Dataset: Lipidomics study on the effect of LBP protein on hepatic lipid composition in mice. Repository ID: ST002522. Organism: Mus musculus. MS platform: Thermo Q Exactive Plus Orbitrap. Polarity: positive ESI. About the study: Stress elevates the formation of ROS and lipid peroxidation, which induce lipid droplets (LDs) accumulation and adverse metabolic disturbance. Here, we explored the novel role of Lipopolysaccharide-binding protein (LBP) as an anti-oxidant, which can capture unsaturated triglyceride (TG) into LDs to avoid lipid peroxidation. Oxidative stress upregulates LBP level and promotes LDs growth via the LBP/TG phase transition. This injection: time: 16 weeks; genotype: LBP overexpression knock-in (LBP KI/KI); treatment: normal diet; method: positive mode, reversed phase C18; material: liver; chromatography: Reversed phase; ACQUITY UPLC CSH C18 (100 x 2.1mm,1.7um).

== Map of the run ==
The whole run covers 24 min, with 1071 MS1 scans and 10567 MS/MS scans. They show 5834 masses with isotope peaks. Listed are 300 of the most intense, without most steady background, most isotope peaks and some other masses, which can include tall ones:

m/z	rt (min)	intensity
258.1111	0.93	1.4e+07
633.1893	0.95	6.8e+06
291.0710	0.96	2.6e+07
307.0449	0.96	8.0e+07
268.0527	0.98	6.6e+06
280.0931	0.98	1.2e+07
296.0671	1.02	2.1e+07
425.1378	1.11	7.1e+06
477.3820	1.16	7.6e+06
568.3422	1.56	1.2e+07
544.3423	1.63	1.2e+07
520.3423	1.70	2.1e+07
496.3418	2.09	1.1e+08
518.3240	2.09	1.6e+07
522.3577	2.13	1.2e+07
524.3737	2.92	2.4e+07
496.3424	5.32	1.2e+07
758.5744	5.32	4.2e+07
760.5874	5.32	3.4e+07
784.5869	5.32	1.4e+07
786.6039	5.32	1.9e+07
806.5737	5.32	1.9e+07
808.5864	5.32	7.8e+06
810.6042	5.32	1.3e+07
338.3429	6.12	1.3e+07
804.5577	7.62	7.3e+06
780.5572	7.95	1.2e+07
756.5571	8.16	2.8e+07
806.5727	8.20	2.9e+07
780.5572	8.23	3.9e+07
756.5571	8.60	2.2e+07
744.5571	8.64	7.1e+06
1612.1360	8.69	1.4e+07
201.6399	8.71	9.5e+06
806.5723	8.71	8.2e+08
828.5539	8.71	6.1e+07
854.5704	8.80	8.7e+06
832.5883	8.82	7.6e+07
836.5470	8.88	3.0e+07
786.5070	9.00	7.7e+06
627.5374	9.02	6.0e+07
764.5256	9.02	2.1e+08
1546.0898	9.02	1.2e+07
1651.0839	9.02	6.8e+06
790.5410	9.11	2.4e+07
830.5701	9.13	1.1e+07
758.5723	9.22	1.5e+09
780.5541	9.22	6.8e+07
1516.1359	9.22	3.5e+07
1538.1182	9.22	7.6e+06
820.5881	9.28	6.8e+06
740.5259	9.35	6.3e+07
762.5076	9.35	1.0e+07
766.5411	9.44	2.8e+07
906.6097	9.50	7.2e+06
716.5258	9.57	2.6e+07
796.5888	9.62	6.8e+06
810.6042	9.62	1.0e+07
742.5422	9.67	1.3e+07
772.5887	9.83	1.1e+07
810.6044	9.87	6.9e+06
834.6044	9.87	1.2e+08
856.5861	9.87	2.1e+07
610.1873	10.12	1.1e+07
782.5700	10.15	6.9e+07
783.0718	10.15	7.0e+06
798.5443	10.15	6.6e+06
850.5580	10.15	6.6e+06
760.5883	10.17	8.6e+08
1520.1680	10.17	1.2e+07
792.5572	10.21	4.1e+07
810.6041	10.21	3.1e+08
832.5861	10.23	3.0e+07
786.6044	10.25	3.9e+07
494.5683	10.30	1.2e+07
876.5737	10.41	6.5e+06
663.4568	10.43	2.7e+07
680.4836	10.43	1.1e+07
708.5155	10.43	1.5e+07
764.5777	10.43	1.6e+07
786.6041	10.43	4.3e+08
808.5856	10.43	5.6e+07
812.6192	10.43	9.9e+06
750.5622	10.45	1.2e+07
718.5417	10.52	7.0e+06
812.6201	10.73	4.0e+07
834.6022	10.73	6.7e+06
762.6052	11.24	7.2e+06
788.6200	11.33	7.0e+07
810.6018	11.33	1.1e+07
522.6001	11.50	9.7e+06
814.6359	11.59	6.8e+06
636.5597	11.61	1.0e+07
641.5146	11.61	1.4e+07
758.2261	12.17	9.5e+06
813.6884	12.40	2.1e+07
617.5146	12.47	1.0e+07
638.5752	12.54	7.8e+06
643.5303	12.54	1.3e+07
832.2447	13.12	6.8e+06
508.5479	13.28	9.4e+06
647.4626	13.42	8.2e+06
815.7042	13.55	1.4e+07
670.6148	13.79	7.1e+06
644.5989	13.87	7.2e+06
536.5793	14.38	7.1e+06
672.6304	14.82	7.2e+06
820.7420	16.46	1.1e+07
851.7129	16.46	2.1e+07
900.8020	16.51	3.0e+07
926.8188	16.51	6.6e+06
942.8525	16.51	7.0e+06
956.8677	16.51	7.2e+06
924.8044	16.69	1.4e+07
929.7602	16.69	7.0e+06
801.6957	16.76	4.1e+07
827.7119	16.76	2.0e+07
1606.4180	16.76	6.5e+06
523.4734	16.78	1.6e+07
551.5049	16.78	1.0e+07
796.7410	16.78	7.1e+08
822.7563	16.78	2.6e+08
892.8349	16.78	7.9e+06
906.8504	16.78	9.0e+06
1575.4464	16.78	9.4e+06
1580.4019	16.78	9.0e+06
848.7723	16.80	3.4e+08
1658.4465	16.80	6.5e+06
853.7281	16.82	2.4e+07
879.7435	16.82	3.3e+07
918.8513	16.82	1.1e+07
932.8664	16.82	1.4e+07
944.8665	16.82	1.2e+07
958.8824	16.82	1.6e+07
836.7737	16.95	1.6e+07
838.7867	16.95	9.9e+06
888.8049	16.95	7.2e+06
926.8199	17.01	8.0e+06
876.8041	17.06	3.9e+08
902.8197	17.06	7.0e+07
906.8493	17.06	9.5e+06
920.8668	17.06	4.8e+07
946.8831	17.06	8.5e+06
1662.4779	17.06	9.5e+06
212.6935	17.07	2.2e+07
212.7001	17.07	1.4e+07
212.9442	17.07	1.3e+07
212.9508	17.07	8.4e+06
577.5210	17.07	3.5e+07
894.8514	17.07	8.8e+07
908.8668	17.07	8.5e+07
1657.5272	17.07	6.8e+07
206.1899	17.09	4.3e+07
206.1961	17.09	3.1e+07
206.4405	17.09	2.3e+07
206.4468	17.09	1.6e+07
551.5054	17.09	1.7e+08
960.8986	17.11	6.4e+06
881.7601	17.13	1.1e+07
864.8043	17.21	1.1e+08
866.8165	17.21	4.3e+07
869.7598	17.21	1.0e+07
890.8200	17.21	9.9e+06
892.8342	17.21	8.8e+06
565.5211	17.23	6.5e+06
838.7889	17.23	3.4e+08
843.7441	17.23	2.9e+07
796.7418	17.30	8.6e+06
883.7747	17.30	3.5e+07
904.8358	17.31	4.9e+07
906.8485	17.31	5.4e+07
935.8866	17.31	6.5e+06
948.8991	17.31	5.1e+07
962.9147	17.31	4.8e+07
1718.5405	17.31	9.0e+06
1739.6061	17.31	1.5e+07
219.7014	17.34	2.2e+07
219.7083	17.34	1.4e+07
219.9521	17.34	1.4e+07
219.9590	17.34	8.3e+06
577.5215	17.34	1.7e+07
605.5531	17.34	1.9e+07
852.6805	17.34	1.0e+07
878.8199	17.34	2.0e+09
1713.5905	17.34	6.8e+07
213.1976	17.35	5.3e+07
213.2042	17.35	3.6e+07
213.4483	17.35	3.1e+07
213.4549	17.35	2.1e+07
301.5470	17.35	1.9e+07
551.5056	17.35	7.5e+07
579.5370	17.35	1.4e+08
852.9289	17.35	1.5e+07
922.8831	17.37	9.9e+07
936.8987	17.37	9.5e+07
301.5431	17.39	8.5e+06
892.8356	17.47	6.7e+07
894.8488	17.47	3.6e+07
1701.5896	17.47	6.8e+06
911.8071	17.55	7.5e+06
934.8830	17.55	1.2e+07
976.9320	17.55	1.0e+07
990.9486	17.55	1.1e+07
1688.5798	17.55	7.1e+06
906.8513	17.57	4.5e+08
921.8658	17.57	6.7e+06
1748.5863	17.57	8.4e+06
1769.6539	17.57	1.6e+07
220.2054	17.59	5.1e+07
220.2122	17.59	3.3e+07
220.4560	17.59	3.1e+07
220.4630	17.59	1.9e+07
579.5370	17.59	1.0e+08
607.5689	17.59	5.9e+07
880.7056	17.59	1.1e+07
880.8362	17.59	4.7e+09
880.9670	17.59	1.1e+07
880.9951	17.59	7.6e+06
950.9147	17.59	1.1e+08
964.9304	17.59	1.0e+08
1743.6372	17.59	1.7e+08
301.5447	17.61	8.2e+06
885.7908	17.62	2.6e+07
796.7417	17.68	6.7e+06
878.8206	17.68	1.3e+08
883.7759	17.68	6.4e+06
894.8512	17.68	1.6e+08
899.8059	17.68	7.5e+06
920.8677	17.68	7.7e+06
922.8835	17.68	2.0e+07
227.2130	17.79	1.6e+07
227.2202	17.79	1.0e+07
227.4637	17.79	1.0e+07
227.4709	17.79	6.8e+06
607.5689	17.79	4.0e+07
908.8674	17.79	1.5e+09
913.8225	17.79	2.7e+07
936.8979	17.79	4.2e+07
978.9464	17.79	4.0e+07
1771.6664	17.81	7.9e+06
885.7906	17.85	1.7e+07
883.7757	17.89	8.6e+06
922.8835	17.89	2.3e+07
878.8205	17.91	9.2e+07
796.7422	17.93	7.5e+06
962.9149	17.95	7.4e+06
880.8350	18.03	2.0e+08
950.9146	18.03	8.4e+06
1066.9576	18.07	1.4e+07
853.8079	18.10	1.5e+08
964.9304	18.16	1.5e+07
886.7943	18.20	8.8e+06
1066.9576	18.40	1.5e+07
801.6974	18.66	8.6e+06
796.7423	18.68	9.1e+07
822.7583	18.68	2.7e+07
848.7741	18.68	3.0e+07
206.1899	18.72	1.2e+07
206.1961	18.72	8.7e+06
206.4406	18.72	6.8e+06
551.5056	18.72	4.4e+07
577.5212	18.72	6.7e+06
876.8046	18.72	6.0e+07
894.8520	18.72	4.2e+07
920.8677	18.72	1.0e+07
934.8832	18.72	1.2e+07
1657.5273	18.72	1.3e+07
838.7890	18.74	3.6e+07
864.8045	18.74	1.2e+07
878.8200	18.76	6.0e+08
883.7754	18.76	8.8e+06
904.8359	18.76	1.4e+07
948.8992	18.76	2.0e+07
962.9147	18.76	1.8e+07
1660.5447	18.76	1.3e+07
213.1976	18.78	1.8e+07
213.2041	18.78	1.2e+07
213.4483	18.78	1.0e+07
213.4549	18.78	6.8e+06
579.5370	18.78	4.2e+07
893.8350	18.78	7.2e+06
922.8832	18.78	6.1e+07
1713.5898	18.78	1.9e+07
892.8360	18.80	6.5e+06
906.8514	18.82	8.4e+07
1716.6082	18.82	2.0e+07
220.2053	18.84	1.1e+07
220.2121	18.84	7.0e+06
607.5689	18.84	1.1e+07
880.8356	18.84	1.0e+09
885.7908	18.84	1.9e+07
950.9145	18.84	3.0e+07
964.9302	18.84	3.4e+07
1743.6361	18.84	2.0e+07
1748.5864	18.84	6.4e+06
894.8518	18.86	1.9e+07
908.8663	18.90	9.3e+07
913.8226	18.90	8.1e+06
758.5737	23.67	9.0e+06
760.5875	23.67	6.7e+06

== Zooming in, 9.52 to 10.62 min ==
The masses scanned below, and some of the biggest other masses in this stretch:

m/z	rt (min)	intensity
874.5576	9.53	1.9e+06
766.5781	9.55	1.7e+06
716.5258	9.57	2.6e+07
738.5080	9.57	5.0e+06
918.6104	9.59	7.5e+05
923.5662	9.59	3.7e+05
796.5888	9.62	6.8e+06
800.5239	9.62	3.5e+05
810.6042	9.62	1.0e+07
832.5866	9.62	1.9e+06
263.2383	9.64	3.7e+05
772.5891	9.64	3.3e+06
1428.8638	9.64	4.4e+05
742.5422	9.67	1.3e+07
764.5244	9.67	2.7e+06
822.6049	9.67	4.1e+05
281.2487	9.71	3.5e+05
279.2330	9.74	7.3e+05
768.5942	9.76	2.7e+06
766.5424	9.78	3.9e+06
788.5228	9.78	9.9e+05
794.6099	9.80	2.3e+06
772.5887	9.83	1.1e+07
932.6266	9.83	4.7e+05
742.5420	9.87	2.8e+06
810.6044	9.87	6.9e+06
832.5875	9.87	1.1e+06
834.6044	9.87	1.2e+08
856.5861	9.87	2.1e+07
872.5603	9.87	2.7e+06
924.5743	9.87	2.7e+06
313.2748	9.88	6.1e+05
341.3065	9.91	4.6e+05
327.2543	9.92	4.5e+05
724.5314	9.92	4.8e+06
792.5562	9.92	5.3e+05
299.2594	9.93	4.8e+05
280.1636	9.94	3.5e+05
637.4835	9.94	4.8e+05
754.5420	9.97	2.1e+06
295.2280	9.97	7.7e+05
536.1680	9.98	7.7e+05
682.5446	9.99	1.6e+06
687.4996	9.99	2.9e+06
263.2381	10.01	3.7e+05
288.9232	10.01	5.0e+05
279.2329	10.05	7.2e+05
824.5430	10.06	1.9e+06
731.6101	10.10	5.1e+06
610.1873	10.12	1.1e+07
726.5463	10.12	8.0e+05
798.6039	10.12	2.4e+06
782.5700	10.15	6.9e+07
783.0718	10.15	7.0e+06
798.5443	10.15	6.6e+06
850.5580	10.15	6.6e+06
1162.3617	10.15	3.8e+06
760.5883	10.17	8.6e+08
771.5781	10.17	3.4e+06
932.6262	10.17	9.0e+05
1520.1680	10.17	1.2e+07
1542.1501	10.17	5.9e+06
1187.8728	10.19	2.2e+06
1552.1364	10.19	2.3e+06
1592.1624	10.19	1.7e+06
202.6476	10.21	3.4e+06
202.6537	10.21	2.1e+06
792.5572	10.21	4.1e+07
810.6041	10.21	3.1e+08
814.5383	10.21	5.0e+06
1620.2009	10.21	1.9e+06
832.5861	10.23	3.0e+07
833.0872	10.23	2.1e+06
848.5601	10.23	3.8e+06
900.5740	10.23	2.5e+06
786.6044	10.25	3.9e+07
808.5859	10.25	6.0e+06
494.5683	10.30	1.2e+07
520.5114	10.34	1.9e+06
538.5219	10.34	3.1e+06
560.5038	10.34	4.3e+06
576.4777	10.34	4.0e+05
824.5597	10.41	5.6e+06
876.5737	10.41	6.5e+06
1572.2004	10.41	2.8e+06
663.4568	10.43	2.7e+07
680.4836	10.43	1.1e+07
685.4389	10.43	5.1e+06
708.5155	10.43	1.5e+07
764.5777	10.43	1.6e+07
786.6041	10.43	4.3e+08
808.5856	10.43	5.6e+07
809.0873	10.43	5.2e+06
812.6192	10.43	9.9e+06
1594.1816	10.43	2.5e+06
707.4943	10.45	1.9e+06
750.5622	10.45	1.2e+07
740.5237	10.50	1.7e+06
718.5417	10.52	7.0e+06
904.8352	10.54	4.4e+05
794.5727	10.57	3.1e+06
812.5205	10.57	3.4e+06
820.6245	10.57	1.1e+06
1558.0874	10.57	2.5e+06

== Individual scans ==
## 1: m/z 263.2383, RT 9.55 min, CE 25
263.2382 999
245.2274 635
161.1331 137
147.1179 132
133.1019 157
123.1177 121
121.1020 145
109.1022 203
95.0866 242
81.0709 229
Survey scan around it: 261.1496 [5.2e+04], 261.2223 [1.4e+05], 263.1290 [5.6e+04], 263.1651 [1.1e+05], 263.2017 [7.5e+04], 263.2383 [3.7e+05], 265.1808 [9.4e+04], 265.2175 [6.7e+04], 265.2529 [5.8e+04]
Composition C18H31O+; not identified further. Confidence 1.00. Class: Fatty Acyls.
Annotated peaks: 81.0709 C6H9+; 95.0866 C7H11+; 109.1022 C8H13+; 121.1020 C9H13+; 123.1177 C9H15+; 133.1019 C10H13+; 147.1179 C11H15+; 161.1331 C12H17+; 263.2382 C18H31O+ (precursor)

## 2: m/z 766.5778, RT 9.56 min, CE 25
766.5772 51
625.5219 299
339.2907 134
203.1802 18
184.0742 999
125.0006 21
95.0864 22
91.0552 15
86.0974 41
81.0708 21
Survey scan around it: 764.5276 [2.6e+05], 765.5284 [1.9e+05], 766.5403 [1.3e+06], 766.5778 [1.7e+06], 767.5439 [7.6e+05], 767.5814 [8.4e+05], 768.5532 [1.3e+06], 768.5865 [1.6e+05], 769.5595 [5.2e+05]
Lipid: PC O-36:5 (C44H80NO7P, [M+H]+). Only the total of carbons and double bonds is known.
Annotated peaks: 86.0974 C5H12N+; 184.0742 C5H15NO4P+; 625.5219 C34H74O7P+; 766.5772 C44H81NO7P+ (precursor)

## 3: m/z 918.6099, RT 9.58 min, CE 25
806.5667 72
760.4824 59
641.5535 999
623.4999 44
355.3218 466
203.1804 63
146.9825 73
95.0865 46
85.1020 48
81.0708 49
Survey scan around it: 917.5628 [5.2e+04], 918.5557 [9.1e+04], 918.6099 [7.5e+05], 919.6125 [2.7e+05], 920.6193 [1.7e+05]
Lipid PI 39:4 (C48H85O13P, [M+NH4]+); chains and positions are not fixed. Confidence 0.94.
Annotated peaks: 81.0708 C6H9+; 85.1020 C6H13+; 95.0865 C7H11+; 203.1804 C15H23+; 641.5535 C42H73O4+; 760.4824 C39H71NO11P+

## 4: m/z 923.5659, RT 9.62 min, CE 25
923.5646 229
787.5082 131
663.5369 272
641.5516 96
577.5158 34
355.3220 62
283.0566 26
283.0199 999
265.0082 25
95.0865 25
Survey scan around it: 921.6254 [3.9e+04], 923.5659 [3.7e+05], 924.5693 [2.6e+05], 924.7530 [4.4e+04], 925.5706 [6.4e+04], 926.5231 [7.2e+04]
Comes out with scan 3, and the two masses fit one molecule, C48H85O13P, as [M+NH4]+ there and [M+Na]+ here. So this ion is probably C48H85NaO13P+.

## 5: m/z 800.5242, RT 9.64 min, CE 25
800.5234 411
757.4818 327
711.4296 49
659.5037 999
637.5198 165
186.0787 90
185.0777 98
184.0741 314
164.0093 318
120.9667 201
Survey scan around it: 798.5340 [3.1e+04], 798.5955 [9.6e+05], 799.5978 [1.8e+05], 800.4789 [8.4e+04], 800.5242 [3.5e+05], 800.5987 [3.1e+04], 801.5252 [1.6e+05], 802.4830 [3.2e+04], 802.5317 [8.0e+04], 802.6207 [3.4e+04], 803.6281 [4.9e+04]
Composition C44H76NNaO8P+; not identified further.

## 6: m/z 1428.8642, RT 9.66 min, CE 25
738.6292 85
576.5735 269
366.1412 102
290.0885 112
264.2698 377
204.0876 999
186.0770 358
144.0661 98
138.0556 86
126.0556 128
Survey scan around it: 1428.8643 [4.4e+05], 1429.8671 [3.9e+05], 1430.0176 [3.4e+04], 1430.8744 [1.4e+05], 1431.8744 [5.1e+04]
Tentatively CCCCCCCCCCCCCC=CC(O)C(COC1OC(CO)C(OC2OC(CO)C(OC3OC(CO)C(O)C(O)C3NC(C)=O)C(OC3(C(=O)O)CC(O)C(NC(=O)CO)C(C(O)C(O)CO)O3)C2O)C(O)C1O)NC(=O)CCCCCCCCCCCCCCCCCCC or a related isomer (C69H125N3O27, [M+H]+). Confidence 0.52. Class: Sphingolipids.
Chance of each structure for C69H125N3O27 [M+H]+: 41% CCCCCCCCCCCCCC=CC(O)C(COC1OC(CO)C(OC2OC(CO)C(OC3OC(CO)C(O)C(O)C3NC(C)=O)C(OC3(C(=O)O)CC(O)C(NC(=O)CO)C(C(O)C(O)CO)O3)C2O)C(O)C1O)NC(=O)CCCCCCCCCCCCCCCCCCC; 59% not listed
Annotated peaks: 126.0556 C6H8NO2+; 138.0556 C7H8NO2+; 144.0661 C6H10NO3+; 186.0770 C8H12NO4+; 204.0876 C8H14NO5+; 290.0885 C11H16NO8+; 366.1412 C14H24NO10+

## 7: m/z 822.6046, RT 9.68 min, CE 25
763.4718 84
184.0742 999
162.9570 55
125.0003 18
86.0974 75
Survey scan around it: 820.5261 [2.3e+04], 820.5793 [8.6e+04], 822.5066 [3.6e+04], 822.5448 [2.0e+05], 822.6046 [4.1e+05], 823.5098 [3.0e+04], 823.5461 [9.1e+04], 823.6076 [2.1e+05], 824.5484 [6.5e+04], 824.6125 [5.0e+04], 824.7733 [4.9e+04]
Composition C47H85NO8P+; not identified further. Confidence 0.99.
Annotated peaks: 86.0974 C5H12N+; 184.0742 C5H15NO4P+

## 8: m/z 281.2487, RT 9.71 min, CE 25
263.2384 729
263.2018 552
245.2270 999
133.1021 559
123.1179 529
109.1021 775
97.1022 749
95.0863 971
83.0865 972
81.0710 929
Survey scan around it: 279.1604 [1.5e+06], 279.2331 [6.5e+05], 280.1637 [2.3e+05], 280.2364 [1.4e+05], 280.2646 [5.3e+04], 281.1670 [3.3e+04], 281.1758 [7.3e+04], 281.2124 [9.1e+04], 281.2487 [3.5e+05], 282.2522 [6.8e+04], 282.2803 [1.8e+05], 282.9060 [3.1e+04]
Composition C18H33O2+; not identified further. Confidence 1.00.
Annotated peaks: 81.0710 C6H9+; 83.0865 C6H11+; 95.0863 C7H11+; 97.1022 C7H13+; 109.1021 C8H13+; 123.1179 C9H15+; 133.1021 C10H13+; 263.2384 C18H31O+ loss of H2O

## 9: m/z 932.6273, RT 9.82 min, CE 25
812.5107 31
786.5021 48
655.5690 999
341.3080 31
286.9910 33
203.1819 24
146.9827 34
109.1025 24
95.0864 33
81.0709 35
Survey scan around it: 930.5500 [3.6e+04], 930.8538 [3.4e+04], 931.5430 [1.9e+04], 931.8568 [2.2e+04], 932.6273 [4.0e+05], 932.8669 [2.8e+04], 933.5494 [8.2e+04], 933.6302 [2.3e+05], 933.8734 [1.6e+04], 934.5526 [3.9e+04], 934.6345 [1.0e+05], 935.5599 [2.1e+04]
Composition C49H91NO13P+; not identified further.

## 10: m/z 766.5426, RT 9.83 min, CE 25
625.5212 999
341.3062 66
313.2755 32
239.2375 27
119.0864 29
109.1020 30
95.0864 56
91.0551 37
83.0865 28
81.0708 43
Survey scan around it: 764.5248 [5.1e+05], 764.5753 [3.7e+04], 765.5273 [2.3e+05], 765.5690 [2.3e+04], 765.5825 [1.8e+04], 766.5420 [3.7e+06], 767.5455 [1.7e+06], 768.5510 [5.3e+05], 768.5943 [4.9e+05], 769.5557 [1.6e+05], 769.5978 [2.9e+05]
phosphatidylethanolamine; PE 38:5; C43H76NO8P; [M+H]+. Sum composition; the individual chains are not resolved.
Annotated peaks: 81.0708 C6H9+; 95.0864 C7H11+

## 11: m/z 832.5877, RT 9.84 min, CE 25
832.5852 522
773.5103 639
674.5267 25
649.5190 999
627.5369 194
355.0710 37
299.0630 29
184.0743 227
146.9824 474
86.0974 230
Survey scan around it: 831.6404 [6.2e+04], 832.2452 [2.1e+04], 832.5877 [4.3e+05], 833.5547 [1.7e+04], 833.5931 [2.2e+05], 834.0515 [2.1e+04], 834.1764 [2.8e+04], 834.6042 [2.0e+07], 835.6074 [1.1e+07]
Composition C46H84NNaO8P+; not identified further.

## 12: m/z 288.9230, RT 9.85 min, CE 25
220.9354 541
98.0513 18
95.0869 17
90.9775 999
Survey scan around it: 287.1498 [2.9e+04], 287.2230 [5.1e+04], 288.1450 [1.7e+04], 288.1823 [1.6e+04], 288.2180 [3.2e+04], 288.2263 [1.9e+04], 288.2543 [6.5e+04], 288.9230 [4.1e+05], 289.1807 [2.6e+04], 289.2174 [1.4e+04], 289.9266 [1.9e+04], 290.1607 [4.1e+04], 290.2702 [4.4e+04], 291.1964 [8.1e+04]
Likely inorganic or metal-containing ion. Confidence 0.65.

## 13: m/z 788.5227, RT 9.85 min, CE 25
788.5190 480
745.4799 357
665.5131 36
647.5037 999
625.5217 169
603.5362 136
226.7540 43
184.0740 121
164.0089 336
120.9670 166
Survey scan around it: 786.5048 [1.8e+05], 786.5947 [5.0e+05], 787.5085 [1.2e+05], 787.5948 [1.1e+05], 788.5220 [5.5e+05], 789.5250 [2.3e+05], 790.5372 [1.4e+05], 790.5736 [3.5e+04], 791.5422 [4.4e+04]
Elutes with scan 10, and the two masses fit one molecule, C43H76NO8P, as [M+H]+ there and [M+Na]+ here. So this ion is probably C43H76NNaO8P+.

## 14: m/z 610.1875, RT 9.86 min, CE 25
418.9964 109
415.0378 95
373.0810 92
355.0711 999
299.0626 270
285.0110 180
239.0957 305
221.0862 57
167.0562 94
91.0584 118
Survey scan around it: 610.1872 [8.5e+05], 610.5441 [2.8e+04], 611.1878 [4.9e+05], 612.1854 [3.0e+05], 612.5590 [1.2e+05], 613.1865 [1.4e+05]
Likely siloxane background ion. Confidence 0.95.

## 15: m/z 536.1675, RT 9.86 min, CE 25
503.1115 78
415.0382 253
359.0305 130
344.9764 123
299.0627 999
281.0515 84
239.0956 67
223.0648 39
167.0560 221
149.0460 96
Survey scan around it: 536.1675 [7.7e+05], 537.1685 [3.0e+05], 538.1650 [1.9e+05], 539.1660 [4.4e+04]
Likely siloxane background ion. Confidence 0.95.

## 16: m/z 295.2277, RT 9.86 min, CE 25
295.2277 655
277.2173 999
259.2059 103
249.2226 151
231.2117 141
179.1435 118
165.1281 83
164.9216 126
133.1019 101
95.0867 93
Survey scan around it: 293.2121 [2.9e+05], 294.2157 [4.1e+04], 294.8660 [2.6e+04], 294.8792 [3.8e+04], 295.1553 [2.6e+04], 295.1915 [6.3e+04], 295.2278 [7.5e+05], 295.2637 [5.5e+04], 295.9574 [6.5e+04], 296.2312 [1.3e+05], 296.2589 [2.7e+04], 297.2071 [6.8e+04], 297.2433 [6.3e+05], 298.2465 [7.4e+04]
Ion C18H31O3+, likely [M+H]+ of C18H30O3; structure open.

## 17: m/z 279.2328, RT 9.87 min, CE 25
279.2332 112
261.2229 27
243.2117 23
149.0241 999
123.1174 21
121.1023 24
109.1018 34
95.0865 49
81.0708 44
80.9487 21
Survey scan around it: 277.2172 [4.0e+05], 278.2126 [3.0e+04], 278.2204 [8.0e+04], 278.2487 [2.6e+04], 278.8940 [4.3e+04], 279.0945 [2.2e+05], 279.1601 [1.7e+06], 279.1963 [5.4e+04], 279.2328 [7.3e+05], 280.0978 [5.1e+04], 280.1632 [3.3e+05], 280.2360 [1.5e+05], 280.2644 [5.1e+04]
Composition C18H31O2+; not identified further. Much of the strong signal is not assigned to this ion. The spectrum may be mixed.

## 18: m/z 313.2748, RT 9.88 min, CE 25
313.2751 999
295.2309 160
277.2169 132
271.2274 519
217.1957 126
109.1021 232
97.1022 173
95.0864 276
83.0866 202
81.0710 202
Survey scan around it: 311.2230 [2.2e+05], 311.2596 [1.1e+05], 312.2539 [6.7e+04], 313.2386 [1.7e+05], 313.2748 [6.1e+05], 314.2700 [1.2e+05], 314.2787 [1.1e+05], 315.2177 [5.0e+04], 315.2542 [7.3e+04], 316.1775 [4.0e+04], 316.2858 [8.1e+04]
Composition C19H37O3+; not identified further. Confidence 0.99.
Annotated peaks: 81.0710 C6H9+; 83.0866 C6H11+; 95.0864 C7H11+; 97.1022 C7H13+; 109.1021 C8H13+; 313.2751 C19H37O3+ (precursor)

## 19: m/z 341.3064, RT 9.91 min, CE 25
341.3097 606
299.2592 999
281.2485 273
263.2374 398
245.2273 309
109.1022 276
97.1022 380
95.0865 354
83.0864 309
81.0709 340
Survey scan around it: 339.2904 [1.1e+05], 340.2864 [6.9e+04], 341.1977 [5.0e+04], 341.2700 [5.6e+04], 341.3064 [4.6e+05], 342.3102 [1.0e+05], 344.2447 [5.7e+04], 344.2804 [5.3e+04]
Composition C21H41O3+; not identified further. May be an in-source fragment. Confidence 0.99.
Annotated peaks: 81.0709 C6H9+; 83.0864 C6H11+; 95.0865 C7H11+; 97.1022 C7H13+; 109.1022 C8H13+; 341.3097 C21H41O3+ (precursor)

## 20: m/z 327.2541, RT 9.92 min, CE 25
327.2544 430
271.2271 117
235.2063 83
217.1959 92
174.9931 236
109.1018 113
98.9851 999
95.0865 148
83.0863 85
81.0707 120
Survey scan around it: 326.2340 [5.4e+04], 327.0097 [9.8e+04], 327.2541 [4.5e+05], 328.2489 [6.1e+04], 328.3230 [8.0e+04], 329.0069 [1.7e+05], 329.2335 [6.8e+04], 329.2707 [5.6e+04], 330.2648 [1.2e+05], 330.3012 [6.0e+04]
Composition C19H35O4+; not identified further. A better scan would help confirm this.

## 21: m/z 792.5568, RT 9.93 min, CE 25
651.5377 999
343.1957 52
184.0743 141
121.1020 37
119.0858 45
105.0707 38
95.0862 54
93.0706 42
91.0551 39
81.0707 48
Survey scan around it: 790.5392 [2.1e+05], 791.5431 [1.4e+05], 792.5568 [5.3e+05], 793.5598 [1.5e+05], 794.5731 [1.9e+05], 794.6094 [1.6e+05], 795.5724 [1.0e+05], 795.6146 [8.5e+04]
Composition C45H79NO8P+; not identified further.

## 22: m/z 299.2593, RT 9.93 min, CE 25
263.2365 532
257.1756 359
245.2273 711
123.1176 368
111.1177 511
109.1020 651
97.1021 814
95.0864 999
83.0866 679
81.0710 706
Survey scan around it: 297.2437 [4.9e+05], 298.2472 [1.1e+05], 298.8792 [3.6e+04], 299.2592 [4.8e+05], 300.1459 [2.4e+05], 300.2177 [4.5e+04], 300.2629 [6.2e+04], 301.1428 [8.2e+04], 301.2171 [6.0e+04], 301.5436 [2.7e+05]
Ion C18H35O3+, likely [M+H]+ of C18H34O3; structure open. Confidence 0.79.
Chance of each structure for C18H34O3 [M+H]+: 11% FA 18:1+1O, CCCCCCCCC1OC1CCCCCCCC(=O)O; 5% 10-Oxooctadecanoic acid, CCCCCCCCC(=O)CCCCCCCCC(=O)O; 4% 12-Oxooctadecanoic acid, CCCCCCC(=O)CCCCCCCCCCC(=O)O; 80% not listed
Annotated peaks: 81.0710 C6H9+; 83.0866 C6H11+; 95.0864 C7H11+; 97.1021 C7H13+; 109.1020 C8H13+; 111.1177 C8H15+; 123.1176 C9H15+

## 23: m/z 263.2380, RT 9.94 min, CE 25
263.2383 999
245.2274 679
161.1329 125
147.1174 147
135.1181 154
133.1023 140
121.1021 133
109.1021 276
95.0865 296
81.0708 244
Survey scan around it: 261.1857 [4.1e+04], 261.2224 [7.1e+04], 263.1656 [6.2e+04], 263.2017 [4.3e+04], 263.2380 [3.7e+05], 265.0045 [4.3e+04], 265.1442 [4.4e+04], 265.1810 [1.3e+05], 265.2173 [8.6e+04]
Composition C18H31O+; not identified further. Confidence 1.00.
Annotated peaks: 81.0708 C6H9+; 95.0865 C7H11+; 109.1021 C8H13+; 121.1021 C9H13+; 133.1023 C10H13+; 135.1181 C10H15+; 147.1174 C11H15+; 161.1329 C12H17+; 263.2383 C18H31O+ (precursor)

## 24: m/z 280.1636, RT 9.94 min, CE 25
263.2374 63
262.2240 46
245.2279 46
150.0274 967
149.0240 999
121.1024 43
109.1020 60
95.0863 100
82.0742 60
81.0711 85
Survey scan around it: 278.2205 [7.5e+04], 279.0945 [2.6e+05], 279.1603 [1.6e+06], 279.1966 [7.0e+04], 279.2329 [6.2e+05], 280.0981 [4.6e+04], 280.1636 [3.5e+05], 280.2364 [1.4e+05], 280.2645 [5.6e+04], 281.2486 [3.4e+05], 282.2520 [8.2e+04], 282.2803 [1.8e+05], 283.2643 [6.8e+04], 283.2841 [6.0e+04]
Tentatively 2-O-butan-2-yl 1-O-butyl benzene-1,2-dicarboxylate, CCCCOC(=O)c1ccccc1C(=O)OC(C)CC or a related isomer (C16H22O4, [M+H]+). Confidence 0.50. Class: Benzene and substituted derivatives. What was isolated is the M+1 isotope of that ion.

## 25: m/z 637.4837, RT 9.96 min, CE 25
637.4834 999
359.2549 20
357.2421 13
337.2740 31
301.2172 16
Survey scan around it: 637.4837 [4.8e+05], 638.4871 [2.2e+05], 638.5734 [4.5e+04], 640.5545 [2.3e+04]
Ion C39H66NaO5+, likely [M+Na]+ of C39H66O5; structure open. Confidence 0.82.
Annotated peaks: 301.2172 C18H30NaO2+; 337.2740 C19H38NaO3+; 357.2421 C21H34NaO3+; 637.4834 C39H66NaO5+ (precursor)

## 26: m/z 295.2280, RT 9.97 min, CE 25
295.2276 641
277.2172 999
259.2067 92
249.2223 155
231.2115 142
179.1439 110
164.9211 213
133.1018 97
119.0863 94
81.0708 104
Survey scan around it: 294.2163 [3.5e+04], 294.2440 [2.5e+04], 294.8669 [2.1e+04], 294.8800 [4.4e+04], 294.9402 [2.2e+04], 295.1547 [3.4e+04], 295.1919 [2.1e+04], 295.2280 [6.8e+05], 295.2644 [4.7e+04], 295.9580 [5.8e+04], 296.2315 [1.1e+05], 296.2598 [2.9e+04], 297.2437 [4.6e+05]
Composition C18H31O3+; not identified further.

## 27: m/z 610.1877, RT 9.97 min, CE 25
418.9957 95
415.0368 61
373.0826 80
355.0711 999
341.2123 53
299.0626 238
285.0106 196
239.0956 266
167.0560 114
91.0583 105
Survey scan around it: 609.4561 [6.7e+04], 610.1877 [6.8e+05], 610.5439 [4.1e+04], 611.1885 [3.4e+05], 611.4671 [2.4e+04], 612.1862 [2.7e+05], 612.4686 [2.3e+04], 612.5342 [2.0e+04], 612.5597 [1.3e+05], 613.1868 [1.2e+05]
Likely siloxane background ion. Confidence 0.95.

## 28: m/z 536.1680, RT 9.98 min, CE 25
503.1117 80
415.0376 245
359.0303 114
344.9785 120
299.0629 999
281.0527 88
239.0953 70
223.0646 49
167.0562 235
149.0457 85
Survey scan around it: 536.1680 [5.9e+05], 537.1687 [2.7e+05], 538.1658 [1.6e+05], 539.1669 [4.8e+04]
Likely siloxane background ion. Confidence 0.95.

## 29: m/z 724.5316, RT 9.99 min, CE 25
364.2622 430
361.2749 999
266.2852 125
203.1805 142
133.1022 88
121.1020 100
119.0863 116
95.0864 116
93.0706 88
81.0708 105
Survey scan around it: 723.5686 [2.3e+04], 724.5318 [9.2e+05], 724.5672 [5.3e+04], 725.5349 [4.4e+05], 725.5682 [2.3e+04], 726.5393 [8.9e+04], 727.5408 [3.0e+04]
Composition C41H75NO7P+; not identified further.

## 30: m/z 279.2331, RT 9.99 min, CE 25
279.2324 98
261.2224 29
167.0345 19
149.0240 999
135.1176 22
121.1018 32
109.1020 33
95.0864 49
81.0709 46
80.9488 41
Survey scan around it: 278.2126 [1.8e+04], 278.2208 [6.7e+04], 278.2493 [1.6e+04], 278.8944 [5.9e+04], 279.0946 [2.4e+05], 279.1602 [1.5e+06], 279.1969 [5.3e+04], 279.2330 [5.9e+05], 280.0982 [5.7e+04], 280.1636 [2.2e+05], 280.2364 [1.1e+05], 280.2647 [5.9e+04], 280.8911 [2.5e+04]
Composition C18H31O2+; not identified further. Much of the strong signal is not assigned to this ion. The spectrum may be mixed.

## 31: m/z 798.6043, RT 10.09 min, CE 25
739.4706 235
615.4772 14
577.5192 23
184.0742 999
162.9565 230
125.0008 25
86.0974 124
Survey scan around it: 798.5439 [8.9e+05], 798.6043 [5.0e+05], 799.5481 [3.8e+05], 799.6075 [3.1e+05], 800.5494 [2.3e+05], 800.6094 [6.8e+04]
Ion C45H85NO8P+, likely [M+H]+ of C45H84NO8P; structure open. Confidence 1.00.
Annotated peaks: 86.0974 C5H12N+; 184.0742 C5H15NO4P+

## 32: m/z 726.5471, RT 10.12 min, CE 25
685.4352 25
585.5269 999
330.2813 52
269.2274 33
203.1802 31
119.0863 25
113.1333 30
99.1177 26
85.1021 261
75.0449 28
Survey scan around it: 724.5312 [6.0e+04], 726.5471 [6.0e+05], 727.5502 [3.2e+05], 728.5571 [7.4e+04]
Composition C41H77NO7P+; not identified further.

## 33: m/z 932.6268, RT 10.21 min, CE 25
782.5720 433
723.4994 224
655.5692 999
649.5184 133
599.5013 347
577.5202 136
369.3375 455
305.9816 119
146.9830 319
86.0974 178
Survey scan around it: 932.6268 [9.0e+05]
Ion C49H91NO13P+, likely [M+NH4]+ of C49H87O13P; structure open. Confidence 0.95. Class: Glycerophospholipids.
Annotated peaks: 655.5692 C43H75O4+; 723.4994 C41H72O8P+

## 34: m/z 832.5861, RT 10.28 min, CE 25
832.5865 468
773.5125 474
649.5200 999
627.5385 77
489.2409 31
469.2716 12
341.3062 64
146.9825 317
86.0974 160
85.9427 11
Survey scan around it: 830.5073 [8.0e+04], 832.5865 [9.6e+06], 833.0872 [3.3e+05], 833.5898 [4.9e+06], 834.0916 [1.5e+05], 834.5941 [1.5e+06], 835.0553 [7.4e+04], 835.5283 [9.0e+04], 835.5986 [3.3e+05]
Composition C46H84NNaO8P+; not identified further. Confidence 0.97.
Annotated peaks: 86.0974 C5H12N+; 146.9825 C2H5NaO4P+; 832.5865 C46H84NNaO8P+ (precursor)

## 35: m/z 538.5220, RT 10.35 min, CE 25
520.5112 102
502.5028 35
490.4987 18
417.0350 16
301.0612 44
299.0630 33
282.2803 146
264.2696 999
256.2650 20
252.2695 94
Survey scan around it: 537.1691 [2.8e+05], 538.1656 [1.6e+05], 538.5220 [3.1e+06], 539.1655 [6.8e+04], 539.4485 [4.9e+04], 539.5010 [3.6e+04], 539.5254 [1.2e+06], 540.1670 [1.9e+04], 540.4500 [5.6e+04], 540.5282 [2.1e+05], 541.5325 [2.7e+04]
Level 3: Cer 18:1;O2/16:0 | C34H67NO3 | [M+H]+.

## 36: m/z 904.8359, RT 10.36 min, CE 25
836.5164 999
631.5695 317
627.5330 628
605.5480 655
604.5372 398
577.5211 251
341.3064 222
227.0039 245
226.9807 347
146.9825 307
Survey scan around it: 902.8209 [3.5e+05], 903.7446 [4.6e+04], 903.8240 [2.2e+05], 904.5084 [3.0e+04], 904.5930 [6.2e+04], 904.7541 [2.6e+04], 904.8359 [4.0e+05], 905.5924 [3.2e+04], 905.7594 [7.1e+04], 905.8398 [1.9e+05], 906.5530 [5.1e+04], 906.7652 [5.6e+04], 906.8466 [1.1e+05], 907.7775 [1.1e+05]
Composition C57H110NO6+; not identified further.

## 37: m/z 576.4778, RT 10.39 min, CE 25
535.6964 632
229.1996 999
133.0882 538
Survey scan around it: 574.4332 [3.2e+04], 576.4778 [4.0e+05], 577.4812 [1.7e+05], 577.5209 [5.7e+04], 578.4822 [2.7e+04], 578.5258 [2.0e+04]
Appears at about the same time as scan 35, and together they fit one molecule, C34H67NO3, as [M+H]+ there and [M+K]+ here. The ion is then C34H67KNO3+.

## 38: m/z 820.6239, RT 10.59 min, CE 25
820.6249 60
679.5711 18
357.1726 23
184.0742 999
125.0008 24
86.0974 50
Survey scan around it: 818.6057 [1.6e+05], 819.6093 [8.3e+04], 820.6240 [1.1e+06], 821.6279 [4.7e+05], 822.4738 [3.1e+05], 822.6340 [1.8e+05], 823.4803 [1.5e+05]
Level 3: PC O-40:6 | C48H86NO7P | [M+H]+. Sum composition; the individual chains are not resolved.
Annotated peaks: 86.0974 C5H12N+; 184.0742 C5H15NO4P+; 820.6249 C48H87NO7P+ (precursor)

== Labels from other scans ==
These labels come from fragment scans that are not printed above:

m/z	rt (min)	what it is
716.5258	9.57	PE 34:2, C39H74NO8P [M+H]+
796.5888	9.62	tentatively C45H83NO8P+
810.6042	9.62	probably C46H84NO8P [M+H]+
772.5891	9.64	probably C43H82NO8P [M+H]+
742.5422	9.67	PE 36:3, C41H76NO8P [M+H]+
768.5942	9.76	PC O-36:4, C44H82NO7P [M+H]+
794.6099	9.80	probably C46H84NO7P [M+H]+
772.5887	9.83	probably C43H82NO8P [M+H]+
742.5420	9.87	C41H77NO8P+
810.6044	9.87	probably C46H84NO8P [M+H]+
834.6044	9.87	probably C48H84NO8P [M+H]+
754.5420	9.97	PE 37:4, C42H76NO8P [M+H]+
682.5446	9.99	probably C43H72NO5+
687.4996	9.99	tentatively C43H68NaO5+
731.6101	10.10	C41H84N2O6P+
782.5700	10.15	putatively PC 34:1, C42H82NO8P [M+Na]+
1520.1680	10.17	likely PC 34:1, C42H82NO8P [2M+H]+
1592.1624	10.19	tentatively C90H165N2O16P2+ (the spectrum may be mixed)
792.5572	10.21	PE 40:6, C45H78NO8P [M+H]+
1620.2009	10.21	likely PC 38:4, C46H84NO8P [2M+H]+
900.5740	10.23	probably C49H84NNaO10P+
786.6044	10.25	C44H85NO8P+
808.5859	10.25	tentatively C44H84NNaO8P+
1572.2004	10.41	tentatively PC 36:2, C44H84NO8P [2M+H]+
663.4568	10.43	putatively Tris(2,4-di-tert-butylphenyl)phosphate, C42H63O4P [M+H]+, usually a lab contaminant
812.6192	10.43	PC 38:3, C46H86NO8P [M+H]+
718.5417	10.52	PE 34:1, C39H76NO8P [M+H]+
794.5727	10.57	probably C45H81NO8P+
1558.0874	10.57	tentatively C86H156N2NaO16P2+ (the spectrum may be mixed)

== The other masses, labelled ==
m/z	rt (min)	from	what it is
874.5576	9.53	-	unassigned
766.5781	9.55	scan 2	PC O-36:5, C44H80NO7P [M+H]+
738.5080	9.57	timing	probably [M+Na]+ of the molecule that gives 716.5258 (PE 34:2)
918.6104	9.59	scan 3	PI 39:4, C48H85O13P [M+NH4]+
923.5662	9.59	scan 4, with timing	probably [M+Na]+ of the molecule that gives 918.6104 (PI 39:4)
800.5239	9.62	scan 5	probably C44H76NNaO8P+
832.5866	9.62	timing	probably [M+Na]+ of the molecule that gives 810.6042 (C46H84NO8P)
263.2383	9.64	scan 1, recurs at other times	C18H31O+ (perhaps background, or a peak's tail)
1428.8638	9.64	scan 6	tentatively CCCCCCCCCCCCCC=CC(O)C(COC1OC(CO)C(OC2OC(CO)C(OC3OC(CO)C(O)C(O)C3NC(C)=O)C(OC3(C(=O)O)CC(O)C(NC(=O)CO)C(C(O)C(O)CO)O3)C2O)C(O)C1O)NC(=O)CCCCCCCCCCCCCCCCCCC or an isomer, C69H125N3O27 [M+H]+
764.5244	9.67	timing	probably [M+Na]+ of the molecule that gives 742.5422 (PE 36:3)
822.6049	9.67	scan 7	C47H85NO8P+
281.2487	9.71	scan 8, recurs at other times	C18H33O2+ (perhaps background, or a peak's tail)
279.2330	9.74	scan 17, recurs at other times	probably C18H31O2+ (the spectrum may be mixed) (perhaps background, or a peak's tail)
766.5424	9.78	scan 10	PE 38:5, C43H76NO8P [M+H]+
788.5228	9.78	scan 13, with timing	probably [M+Na]+ of the molecule that gives 766.5424 (PE 38:5)
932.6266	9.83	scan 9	probably C49H91NO13P+
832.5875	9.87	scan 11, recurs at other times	probably C46H84NNaO8P+ (perhaps background, or a peak's tail)
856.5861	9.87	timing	probably [M+Na]+ of the molecule that gives 834.6044 (C48H84NO8P)
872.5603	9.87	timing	probably [M+K]+ of the molecule that gives 834.6044 (C48H84NO8P)
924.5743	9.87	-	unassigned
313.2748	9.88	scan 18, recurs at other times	C19H37O3+ (perhaps background, or a peak's tail)
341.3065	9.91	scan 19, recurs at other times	C21H41O3+ (perhaps background, or a peak's tail)
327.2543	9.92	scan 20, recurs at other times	probably C19H35O4+ (perhaps background, or a peak's tail)
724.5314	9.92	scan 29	probably C41H75NO7P+
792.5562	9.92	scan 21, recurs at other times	probably C45H79NO8P+ (perhaps background, or a peak's tail)
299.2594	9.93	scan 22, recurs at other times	probably C18H34O3 [M+H]+ (perhaps background, or a peak's tail)
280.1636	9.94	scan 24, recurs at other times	perhaps an isotope peak of C16H23O4+ (perhaps background, or a peak's tail)
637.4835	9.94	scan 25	probably C39H66O5 [M+Na]+
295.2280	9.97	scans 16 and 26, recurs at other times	probably C18H30O3 [M+H]+ (perhaps background, or a peak's tail)
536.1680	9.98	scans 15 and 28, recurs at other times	probably a siloxane background ion (perhaps background, or a peak's tail)
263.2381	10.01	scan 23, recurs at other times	C18H31O+ (perhaps background, or a peak's tail)
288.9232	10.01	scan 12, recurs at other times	probably an inorganic or metal-containing ion (perhaps background, or a peak's tail)
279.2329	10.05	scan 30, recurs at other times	probably C18H31O2+ (the spectrum may be mixed) (perhaps background, or a peak's tail)
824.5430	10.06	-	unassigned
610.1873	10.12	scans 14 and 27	probably a siloxane background ion
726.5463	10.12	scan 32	probably C41H77NO7P+
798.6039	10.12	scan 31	probably C45H84NO8P [M+H]+
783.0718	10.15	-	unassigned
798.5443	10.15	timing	probably [M+K]+ of the molecule that gives 782.5700 (putatively PC 34:1)
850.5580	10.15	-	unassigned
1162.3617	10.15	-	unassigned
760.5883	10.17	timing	probably [M+H]+ of the molecule that gives 782.5700 (putatively PC 34:1)
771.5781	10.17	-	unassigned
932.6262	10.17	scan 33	probably C49H87O13P [M+NH4]+
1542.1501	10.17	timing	probably [2M+Na]+ of the molecule that gives 782.5700 (putatively PC 34:1)
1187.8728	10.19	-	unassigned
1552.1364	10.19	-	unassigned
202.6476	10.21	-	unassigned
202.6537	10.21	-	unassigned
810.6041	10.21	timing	probably [M+H]+ of the molecule that gives 1620.2009 (likely PC 38:4)
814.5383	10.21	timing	probably [M+Na]+ of the molecule that gives 792.5572 (PE 40:6)
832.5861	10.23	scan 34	C46H84NNaO8P+, which with 848.5601 fits [M+Na]+ of C46H84NO8P
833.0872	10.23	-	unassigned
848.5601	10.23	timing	probably [M+K]+ of the molecule that gives 832.5861 (C46H84NO8P)
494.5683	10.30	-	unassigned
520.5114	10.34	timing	probably [M+H-H2O]+ of the molecule that gives 538.5219 (Cer 18:1;O2/16:0)
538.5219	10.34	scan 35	Cer 18:1;O2/16:0, C34H67NO3 [M+H]+
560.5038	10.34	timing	probably [M+Na]+ of the molecule that gives 538.5219 (Cer 18:1;O2/16:0)
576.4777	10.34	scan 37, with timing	probably [M+K]+ of the molecule that gives 538.5219 (Cer 18:1;O2/16:0)
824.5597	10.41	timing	probably [M+K]+ of the molecule that gives 1572.2004 (tentatively PC 36:2)
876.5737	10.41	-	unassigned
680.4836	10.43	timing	probably [M+NH4]+ of the molecule that gives 663.4568 (putatively Tris(2,4-di-tert-butylphenyl)phosphate), usually a lab contaminant
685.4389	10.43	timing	probably [M+Na]+ of the molecule that gives 663.4568 (putatively Tris(2,4-di-tert-butylphenyl)phosphate), usually a lab contaminant
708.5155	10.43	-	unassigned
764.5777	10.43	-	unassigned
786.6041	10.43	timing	probably [M+H]+ of the molecule that gives 1572.2004 (tentatively PC 36:2)
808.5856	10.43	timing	probably [M+Na]+ of the molecule that gives 1572.2004 (tentatively PC 36:2)
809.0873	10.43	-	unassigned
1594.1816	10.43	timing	probably [2M+Na]+ of the molecule that gives 1572.2004 (tentatively PC 36:2)
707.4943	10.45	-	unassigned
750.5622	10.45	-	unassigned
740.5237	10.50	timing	probably [M+Na]+ of the molecule that gives 718.5417 (PE 34:1)
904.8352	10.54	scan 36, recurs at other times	probably C57H110NO6+ (perhaps background, or a peak's tail)
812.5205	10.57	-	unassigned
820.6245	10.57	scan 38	PC O-40:6, C48H86NO7P [M+H]+

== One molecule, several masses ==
- At 9.57 min, 2 masses probably come from one molecule, PE 34:2 (C39H74NO8P): 716.5258 [M+H]+ and 738.5080 [M+Na]+.
- At 9.59 min, 2 masses probably come from one molecule, PI 39:4 (C48H85O13P): 918.6104 [M+NH4]+ and 923.5662 [M+Na]+.
- At 9.62 min, 2 masses probably come from one molecule, C46H84NO8P: 810.6042 [M+H]+ and 832.5866 [M+Na]+.
- At 9.67 min, 2 masses probably come from one molecule, PE 36:3 (C41H76NO8P): 742.5422 [M+H]+ and 764.5244 [M+Na]+.
- At 9.78 min, 2 masses probably come from one molecule, PE 38:5 (C43H76NO8P): 766.5424 [M+H]+ and 788.5228 [M+Na]+.
- At 9.87 min, 3 masses probably come from one molecule, C48H84NO8P: 834.6044 [M+H]+, 856.5861 [M+Na]+ and 872.5603 [M+K]+.
- At 10.15 min, 4 masses probably come from one molecule, putatively PC 34:1 (C42H82NO8P): 782.5700 [M+Na]+, 760.5883 [M+H]+, 798.5443 [M+K]+ and 1542.1501 [2M+Na]+.
- At 10.21 min, 2 masses probably come from one molecule, PE 40:6 (C45H78NO8P): 792.5572 [M+H]+ and 814.5383 [M+Na]+.
- At 10.21 min, 2 masses probably come from one molecule, likely PC 38:4 (C46H84NO8P): 1620.2009 [2M+H]+ and 810.6041 [M+H]+.
- At 10.23 min, 2 masses probably come from one molecule, C46H84NO8P: 832.5861 [M+Na]+ and 848.5601 [M+K]+.
- At 10.34 min, 4 masses probably come from one molecule, Cer 18:1;O2/16:0 (C34H67NO3): 538.5219 [M+H]+, 560.5038 [M+Na]+, 576.4777 [M+K]+ and 520.5114 [M+H-H2O]+.
- At 10.41 min, 5 masses probably come from one molecule, tentatively PC 36:2 (C44H84NO8P): 1572.2004 [2M+H]+, 786.6041 [M+H]+, 808.5856 [M+Na]+, 824.5597 [M+K]+ and 1594.1816 [2M+Na]+.
- At 10.43 min, 3 masses probably come from one molecule, putatively Tris(2,4-di-tert-butylphenyl)phosphate (C42H63O4P), usually a lab contaminant: 663.4568 [M+H]+, 685.4389 [M+Na]+ and 680.4836 [M+NH4]+.
- At 10.52 min, 2 masses probably come from one molecule, PE 34:1 (C39H76NO8P): 718.5417 [M+H]+ and 740.5237 [M+Na]+.